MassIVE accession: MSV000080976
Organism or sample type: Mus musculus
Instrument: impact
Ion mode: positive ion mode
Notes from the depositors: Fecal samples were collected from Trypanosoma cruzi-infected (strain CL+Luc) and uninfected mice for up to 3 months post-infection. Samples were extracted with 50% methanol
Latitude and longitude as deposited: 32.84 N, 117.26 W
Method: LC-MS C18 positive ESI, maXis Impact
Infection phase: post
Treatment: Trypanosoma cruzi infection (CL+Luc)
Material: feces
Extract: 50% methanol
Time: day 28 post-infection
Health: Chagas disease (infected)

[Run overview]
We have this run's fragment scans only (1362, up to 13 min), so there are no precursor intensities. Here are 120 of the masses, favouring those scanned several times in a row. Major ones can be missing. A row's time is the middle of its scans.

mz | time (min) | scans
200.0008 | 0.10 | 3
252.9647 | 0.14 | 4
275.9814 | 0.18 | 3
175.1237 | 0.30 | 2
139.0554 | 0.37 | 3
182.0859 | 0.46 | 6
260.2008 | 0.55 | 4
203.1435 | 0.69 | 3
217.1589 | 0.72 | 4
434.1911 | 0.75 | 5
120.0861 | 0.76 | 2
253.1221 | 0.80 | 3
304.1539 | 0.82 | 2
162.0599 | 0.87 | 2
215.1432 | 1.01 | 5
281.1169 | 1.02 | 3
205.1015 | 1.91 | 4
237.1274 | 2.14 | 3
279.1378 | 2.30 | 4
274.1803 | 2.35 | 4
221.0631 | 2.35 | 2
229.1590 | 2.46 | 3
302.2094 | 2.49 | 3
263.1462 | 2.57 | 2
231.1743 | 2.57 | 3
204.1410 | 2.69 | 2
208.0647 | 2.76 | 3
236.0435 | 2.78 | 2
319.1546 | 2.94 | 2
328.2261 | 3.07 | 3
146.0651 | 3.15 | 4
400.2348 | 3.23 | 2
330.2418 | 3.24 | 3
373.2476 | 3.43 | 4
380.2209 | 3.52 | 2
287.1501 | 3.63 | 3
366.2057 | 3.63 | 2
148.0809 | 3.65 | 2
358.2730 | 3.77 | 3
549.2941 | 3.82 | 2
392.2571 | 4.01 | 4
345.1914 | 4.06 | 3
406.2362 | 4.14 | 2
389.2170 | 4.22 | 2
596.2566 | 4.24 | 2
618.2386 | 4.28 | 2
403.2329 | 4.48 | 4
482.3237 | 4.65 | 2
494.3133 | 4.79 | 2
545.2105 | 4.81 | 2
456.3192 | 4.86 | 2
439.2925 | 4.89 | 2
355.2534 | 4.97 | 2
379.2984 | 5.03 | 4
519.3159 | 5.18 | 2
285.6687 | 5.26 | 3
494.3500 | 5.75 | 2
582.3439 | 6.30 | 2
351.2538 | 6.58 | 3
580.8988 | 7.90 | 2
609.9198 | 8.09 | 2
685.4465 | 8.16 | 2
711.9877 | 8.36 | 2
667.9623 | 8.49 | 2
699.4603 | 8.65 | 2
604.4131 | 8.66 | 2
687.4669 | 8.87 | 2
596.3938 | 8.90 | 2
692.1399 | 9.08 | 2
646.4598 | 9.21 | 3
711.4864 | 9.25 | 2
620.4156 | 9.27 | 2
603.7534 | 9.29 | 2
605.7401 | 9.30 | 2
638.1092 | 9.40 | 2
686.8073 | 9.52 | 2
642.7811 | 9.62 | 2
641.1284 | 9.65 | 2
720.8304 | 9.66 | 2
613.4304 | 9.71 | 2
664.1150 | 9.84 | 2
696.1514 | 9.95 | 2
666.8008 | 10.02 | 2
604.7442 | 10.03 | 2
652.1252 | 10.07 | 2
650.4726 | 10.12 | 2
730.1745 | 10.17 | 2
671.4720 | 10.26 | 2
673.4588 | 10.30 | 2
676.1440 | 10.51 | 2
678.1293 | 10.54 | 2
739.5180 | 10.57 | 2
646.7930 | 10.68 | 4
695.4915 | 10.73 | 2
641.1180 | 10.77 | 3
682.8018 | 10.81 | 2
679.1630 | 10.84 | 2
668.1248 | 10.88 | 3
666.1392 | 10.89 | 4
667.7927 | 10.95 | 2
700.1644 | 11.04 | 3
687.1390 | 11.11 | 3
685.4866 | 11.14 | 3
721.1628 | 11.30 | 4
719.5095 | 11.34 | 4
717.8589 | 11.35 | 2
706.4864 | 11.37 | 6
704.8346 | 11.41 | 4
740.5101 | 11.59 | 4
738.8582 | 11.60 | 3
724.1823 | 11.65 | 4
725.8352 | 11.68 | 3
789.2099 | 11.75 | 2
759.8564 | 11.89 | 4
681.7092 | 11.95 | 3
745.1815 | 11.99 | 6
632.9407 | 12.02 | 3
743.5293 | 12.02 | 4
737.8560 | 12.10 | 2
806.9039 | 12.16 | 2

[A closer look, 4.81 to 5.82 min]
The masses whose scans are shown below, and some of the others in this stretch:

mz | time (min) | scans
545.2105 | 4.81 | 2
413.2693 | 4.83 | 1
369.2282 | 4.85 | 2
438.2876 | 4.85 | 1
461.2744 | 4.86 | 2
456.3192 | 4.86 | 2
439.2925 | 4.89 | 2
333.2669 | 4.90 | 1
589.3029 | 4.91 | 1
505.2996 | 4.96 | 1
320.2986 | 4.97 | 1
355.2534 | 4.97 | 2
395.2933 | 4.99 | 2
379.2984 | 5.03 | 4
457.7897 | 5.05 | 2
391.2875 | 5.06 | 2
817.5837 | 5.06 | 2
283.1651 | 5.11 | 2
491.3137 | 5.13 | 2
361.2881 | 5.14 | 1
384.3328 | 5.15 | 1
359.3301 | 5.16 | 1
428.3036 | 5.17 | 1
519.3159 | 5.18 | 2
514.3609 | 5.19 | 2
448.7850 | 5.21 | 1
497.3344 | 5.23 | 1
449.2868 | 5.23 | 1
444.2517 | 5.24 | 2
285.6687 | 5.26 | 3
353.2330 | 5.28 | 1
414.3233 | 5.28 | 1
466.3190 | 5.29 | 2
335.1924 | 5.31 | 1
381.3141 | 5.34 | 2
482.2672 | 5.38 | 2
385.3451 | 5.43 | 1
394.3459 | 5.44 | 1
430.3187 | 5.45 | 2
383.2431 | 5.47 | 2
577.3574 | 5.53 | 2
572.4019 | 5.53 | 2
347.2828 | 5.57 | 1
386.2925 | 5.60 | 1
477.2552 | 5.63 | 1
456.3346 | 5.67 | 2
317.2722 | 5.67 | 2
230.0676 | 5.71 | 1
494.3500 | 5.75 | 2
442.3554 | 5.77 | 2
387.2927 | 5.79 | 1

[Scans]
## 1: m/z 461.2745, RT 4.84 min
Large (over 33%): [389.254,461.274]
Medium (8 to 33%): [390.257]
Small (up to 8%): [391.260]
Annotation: Likely formula C21H42O9 ([M+Na]+, ion C21H42NaO9+). (p = 0.78).
Candidates for C21H42O9 [M+Na]+, with the chance of each:
CC(O)COC(C)COC(C)COC(C)COC(C)COC(C)COCCC(=O)O, p=0.24
CC(O)COC(C)COC(C)COC(C)COC(C)COC(C)COC(C)C(=O)O (in silico), p=0.11
other, p=0.65

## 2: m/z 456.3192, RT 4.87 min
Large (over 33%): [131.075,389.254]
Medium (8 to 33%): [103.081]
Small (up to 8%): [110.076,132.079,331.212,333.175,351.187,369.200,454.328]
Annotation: Appears at about the same time as scan 1, and together they fit one molecule, C21H42O9, as [M+Na]+ there and [M+NH4]+ here. The ion is then C21H46NO9+.

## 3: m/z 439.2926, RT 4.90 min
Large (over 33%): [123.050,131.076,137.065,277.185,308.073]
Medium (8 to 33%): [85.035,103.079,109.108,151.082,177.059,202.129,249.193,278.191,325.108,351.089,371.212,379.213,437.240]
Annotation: Appears at about the same time as scan 1, and the two masses fit one molecule, C21H42O9, as [M+Na]+ there and [M+H]+ here. The ion is then C21H43O9+.

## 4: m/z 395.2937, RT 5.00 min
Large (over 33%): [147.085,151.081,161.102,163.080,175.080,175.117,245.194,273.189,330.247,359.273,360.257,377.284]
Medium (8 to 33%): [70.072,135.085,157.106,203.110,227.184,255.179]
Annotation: Best ion formula, uncertain: C22H39N2O4+. A better scan would help confirm this. Some main peaks are unassigned, so the spectrum may be mixed.

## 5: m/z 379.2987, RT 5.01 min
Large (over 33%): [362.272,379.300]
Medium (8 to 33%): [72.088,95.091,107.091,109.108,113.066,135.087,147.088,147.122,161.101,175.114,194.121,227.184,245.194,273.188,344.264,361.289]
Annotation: Best ion formula, uncertain: C22H39N2O3+. A better scan would help confirm this.

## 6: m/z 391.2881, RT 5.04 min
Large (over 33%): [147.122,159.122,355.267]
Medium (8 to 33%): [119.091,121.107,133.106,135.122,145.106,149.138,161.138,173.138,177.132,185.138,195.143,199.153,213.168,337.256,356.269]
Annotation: Best ion formula, uncertain: C24H39O4+. A better scan would help confirm this. Some main peaks are unassigned, so the spectrum may be mixed.

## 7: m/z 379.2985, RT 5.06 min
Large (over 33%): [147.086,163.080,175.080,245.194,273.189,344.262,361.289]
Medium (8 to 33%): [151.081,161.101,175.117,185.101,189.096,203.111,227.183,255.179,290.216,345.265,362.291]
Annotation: Best ion formula, uncertain: C22H39N2O3+. A better scan would help confirm this. Some main peaks are unassigned, so the spectrum may be mixed.

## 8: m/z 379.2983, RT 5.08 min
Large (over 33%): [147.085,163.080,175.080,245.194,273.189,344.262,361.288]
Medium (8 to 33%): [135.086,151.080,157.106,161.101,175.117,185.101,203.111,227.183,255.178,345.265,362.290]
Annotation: Best ion formula, uncertain: C22H39N2O3+. A better scan would help confirm this. Some main peaks are unassigned, so the spectrum may be mixed.

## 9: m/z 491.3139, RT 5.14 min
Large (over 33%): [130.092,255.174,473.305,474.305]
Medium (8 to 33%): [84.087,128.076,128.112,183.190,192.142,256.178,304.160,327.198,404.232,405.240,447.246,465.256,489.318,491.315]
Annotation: Likely formula C27H42N2O6 ([M+H]+, ion C27H43N2O6+). A better scan would help confirm this. (p = 0.70).
Peak formulas, by exact mass:
327.198 C21H27O3+
405.240 C22H33N2O5+
473.305 C27H41N2O5+
491.315 C27H43N2O6+ (precursor)

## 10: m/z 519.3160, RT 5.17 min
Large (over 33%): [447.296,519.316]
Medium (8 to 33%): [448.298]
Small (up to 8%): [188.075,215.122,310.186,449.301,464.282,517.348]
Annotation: Likely formula C24H48O10 ([M+Na]+, ion C24H48NaO10+). Another ion of the same compound would help confirm this. (p = 0.72)

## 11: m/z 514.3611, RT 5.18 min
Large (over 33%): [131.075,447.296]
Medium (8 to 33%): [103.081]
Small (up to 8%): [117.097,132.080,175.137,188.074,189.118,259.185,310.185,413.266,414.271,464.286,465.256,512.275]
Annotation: Appears at about the same time as scan 10, and together they fit one molecule, C24H48O10, as [M+Na]+ there and [M+NH4]+ here. So this ion is probably C24H52NO10+.
Peak formulas, by exact mass:
447.296 C23H43O8+

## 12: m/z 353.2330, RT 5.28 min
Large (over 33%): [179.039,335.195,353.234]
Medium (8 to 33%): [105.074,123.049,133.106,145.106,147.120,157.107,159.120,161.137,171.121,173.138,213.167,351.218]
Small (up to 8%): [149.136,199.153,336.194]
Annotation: Best ion formula, uncertain: C20H33O5+. A better scan would help confirm this. Some main peaks are unassigned, so the spectrum may be mixed.

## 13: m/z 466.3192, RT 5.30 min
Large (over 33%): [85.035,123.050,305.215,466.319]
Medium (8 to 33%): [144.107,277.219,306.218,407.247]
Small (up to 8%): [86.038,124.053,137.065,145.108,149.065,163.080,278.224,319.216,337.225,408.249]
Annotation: Ion formula C26H44NO6+; adduct and structure open.

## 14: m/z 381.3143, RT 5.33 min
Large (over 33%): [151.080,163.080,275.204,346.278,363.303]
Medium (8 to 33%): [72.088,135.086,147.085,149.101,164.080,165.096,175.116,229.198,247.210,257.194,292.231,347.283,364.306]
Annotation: Best ion formula, uncertain: C22H41N2O3+. A better scan would help confirm this. Some main peaks are unassigned, so the spectrum may be mixed.

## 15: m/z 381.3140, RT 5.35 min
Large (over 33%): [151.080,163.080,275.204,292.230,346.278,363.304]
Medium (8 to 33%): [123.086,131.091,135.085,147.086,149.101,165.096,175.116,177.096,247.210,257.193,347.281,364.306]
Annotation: Best ion formula, uncertain: C22H41N2O3+. A better scan would help confirm this. Some main peaks are unassigned, so the spectrum may be mixed.

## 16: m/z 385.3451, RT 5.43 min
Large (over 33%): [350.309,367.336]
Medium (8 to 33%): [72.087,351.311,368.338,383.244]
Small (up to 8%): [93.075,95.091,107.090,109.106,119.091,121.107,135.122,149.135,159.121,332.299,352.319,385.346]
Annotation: Likely formula C22H44N2O3 ([M+H]+, ion C22H45N2O3+). (p = 0.71).
Peak formulas, by exact mass:
332.299 C22H38NO+
350.309 C22H40NO2+
367.336 C22H43N2O2+
385.346 C22H45N2O3+ (precursor)

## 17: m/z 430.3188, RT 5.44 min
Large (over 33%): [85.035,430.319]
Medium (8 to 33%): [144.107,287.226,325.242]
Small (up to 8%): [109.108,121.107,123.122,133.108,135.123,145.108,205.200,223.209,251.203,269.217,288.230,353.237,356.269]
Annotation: Best ion formula, uncertain: C23H44NO6+. A better scan would help confirm this.

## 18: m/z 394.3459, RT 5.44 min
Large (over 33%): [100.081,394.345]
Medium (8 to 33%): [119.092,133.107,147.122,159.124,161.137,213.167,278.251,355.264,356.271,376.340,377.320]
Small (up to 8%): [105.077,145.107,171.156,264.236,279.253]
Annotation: Neutral losses: NH3 to 377.320. No formula scored well. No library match.

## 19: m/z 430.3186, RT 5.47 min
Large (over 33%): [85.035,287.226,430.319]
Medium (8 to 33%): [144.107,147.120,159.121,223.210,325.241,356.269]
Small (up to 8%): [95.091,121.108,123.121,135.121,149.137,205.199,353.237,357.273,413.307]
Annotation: Ion formula C23H44NO6+; adduct and structure open. A better scan would help confirm this. Some main peaks are unassigned, so the spectrum may be mixed.

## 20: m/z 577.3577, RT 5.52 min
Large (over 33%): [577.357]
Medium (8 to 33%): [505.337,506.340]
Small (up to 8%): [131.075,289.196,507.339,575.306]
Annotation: Likely formula C27H54O11 ([M+Na]+, ion C27H54NaO11+). (p = 0.86) Likely class: Organooxygen compounds. Another ion of the same compound would help confirm this.

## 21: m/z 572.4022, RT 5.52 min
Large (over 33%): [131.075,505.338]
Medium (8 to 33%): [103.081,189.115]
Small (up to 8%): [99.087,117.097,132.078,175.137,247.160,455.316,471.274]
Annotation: Comes out with scan 20, and the two masses fit one molecule, C27H54O11, as [M+Na]+ there and [M+NH4]+ here. That would make the ion C27H58NO11+.
Peak formulas, by exact mass:
505.338 C26H49O9+

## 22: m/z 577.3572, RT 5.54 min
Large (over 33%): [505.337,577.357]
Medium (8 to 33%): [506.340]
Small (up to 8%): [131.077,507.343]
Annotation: Likely formula C27H54O11 ([M+Na]+, ion C27H54NaO11+). (p = 0.83) Likely class: Organooxygen compounds. Another ion of the same compound would help confirm this.

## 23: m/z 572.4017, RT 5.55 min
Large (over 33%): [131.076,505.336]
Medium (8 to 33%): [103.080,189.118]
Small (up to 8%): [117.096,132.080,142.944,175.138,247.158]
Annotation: Elutes with scan 20, and the two masses fit one molecule, C27H54O11, as [M+Na]+ there and [M+NH4]+ here. The ion is then C27H58NO11+.

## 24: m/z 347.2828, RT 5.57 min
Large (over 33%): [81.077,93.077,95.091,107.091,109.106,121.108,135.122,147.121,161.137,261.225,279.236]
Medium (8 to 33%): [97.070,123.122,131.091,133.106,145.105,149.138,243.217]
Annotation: Best ion formula, uncertain: C19H39O5+. A better scan would help confirm this. Some main peaks are unassigned, so the spectrum may be mixed.

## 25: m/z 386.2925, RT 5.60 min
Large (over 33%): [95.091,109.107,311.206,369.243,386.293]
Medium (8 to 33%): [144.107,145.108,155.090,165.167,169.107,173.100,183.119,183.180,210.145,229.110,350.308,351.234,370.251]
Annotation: Best ion formula, uncertain: C21H40NO5+. A better scan would help confirm this. Some main peaks are unassigned, so the spectrum may be mixed.

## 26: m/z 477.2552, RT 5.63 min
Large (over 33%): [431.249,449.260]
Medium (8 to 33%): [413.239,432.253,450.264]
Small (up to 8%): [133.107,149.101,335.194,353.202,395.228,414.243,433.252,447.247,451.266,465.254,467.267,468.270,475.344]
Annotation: Neutral losses: CO to 449.260, CH2O2 to 431.249. Candidate ion formulas, none certain: C24H37N4O4S+, score 0.12; C25H38N2O5P+, score 0.11. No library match.

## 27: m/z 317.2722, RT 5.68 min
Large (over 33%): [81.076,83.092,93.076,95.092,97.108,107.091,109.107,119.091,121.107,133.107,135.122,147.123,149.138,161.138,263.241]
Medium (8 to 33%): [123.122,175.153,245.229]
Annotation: Likely formula C18H36O4 ([M+H]+, ion C18H37O4+). Some main peaks are unassigned, so the spectrum may be mixed.

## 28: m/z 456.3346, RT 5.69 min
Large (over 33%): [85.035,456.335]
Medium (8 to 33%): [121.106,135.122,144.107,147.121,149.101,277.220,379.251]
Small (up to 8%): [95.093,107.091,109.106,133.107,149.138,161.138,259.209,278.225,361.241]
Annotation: Best ion formula, uncertain: C25H46NO6+.

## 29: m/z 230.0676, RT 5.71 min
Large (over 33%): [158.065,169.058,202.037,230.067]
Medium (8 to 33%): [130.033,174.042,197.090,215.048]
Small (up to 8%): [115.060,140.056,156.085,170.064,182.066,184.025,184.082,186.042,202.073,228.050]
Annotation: Neutral losses: C2H4 to 202.037. Candidate ion formulas, none certain: C10H16NOS2+, score 0.39. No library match.

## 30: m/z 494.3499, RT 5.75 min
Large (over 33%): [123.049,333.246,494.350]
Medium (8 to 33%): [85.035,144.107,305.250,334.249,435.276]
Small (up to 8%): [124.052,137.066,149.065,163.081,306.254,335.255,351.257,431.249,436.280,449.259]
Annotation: Best ion formula, uncertain: C28H48NO6+. A better scan would help confirm this.

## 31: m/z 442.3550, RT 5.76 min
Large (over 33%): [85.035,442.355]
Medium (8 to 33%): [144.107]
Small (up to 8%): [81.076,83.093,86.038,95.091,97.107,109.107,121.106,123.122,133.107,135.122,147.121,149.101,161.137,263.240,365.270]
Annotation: Best ion formula, uncertain: C25H48NO5+. A better scan would help confirm this.

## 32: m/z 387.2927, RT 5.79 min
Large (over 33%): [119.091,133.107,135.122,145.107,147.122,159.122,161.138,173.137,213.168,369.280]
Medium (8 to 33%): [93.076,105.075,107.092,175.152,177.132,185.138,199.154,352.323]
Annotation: Best ion formula, uncertain: C25H39O3+. A better scan would help confirm this. Some main peaks are unassigned, so the spectrum may be mixed.

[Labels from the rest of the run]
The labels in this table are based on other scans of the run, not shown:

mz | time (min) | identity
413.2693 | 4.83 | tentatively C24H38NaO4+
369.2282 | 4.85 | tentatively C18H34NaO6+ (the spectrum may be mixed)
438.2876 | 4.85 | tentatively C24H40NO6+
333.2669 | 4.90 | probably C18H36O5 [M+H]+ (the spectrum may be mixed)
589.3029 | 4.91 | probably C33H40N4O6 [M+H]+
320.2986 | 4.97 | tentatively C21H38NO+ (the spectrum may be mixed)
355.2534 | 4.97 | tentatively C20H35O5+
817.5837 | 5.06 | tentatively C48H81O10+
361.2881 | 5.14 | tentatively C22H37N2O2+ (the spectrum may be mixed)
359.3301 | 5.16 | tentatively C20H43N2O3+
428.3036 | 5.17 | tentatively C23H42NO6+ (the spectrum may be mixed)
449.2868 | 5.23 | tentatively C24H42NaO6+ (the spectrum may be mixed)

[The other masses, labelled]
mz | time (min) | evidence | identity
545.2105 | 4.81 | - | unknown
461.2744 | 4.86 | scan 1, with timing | probably [M+Na]+ of the molecule that gives 456.3192 (C21H42O9)
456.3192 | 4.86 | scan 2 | probably C21H42O9 [M+NH4]+
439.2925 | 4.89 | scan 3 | tentatively C21H43O9+
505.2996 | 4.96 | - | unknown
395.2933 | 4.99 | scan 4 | tentatively C22H39N2O4+ (the spectrum may be mixed)
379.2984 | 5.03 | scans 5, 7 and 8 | tentatively C22H39N2O3+
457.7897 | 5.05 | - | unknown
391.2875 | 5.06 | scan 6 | tentatively C24H39O4+ (the spectrum may be mixed)
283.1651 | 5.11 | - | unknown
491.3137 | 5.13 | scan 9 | probably C27H42N2O6 [M+H]+
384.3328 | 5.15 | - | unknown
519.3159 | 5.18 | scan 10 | probably C24H48O10 [M+Na]+
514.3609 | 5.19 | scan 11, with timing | probably [M+NH4]+ of the molecule that gives 519.3159 (C24H48O10)
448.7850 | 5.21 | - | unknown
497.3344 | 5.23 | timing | probably [M+H]+ of the molecule that gives 519.3159 (C24H48O10)
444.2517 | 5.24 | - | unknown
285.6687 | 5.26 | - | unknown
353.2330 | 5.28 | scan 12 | tentatively C20H33O5+ (the spectrum may be mixed)
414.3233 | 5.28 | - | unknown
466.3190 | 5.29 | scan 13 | probably C26H44NO6+
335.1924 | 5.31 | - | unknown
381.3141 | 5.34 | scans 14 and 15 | tentatively C22H41N2O3+ (the spectrum may be mixed)
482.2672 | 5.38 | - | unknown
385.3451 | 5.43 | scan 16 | probably C22H44N2O3 [M+H]+
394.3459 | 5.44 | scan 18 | unknown
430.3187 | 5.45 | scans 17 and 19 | tentatively C23H44NO6+
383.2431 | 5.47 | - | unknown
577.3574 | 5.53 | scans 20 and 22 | probably C27H54O11 [M+Na]+
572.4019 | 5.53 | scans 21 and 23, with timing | probably [M+NH4]+ of the molecule that gives 577.3574 (C27H54O11)
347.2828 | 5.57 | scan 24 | tentatively C19H39O5+ (the spectrum may be mixed)
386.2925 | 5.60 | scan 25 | tentatively C21H40NO5+ (the spectrum may be mixed)
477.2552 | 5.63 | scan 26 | unknown
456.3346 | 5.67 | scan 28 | tentatively C25H46NO6+
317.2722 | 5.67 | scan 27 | probably C18H36O4 [M+H]+ (the spectrum may be mixed)
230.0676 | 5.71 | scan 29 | unknown
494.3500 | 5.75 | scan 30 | tentatively C28H48NO6+
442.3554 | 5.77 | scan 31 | tentatively C25H48NO5+
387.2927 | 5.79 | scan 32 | tentatively C25H39O3+ (the spectrum may be mixed)

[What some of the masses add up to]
- At 4.86 min, 2 masses probably come from one molecule, C21H42O9: 456.3192 [M+NH4]+ and 461.2744 [M+Na]+.
- At 5.18 min, 3 masses probably come from one molecule, C24H48O10: 519.3159 [M+Na]+, 497.3344 [M+H]+ and 514.3609 [M+NH4]+.
- At 5.53 min, 2 masses probably come from one molecule, C27H54O11: 577.3574 [M+Na]+ and 572.4019 [M+NH4]+.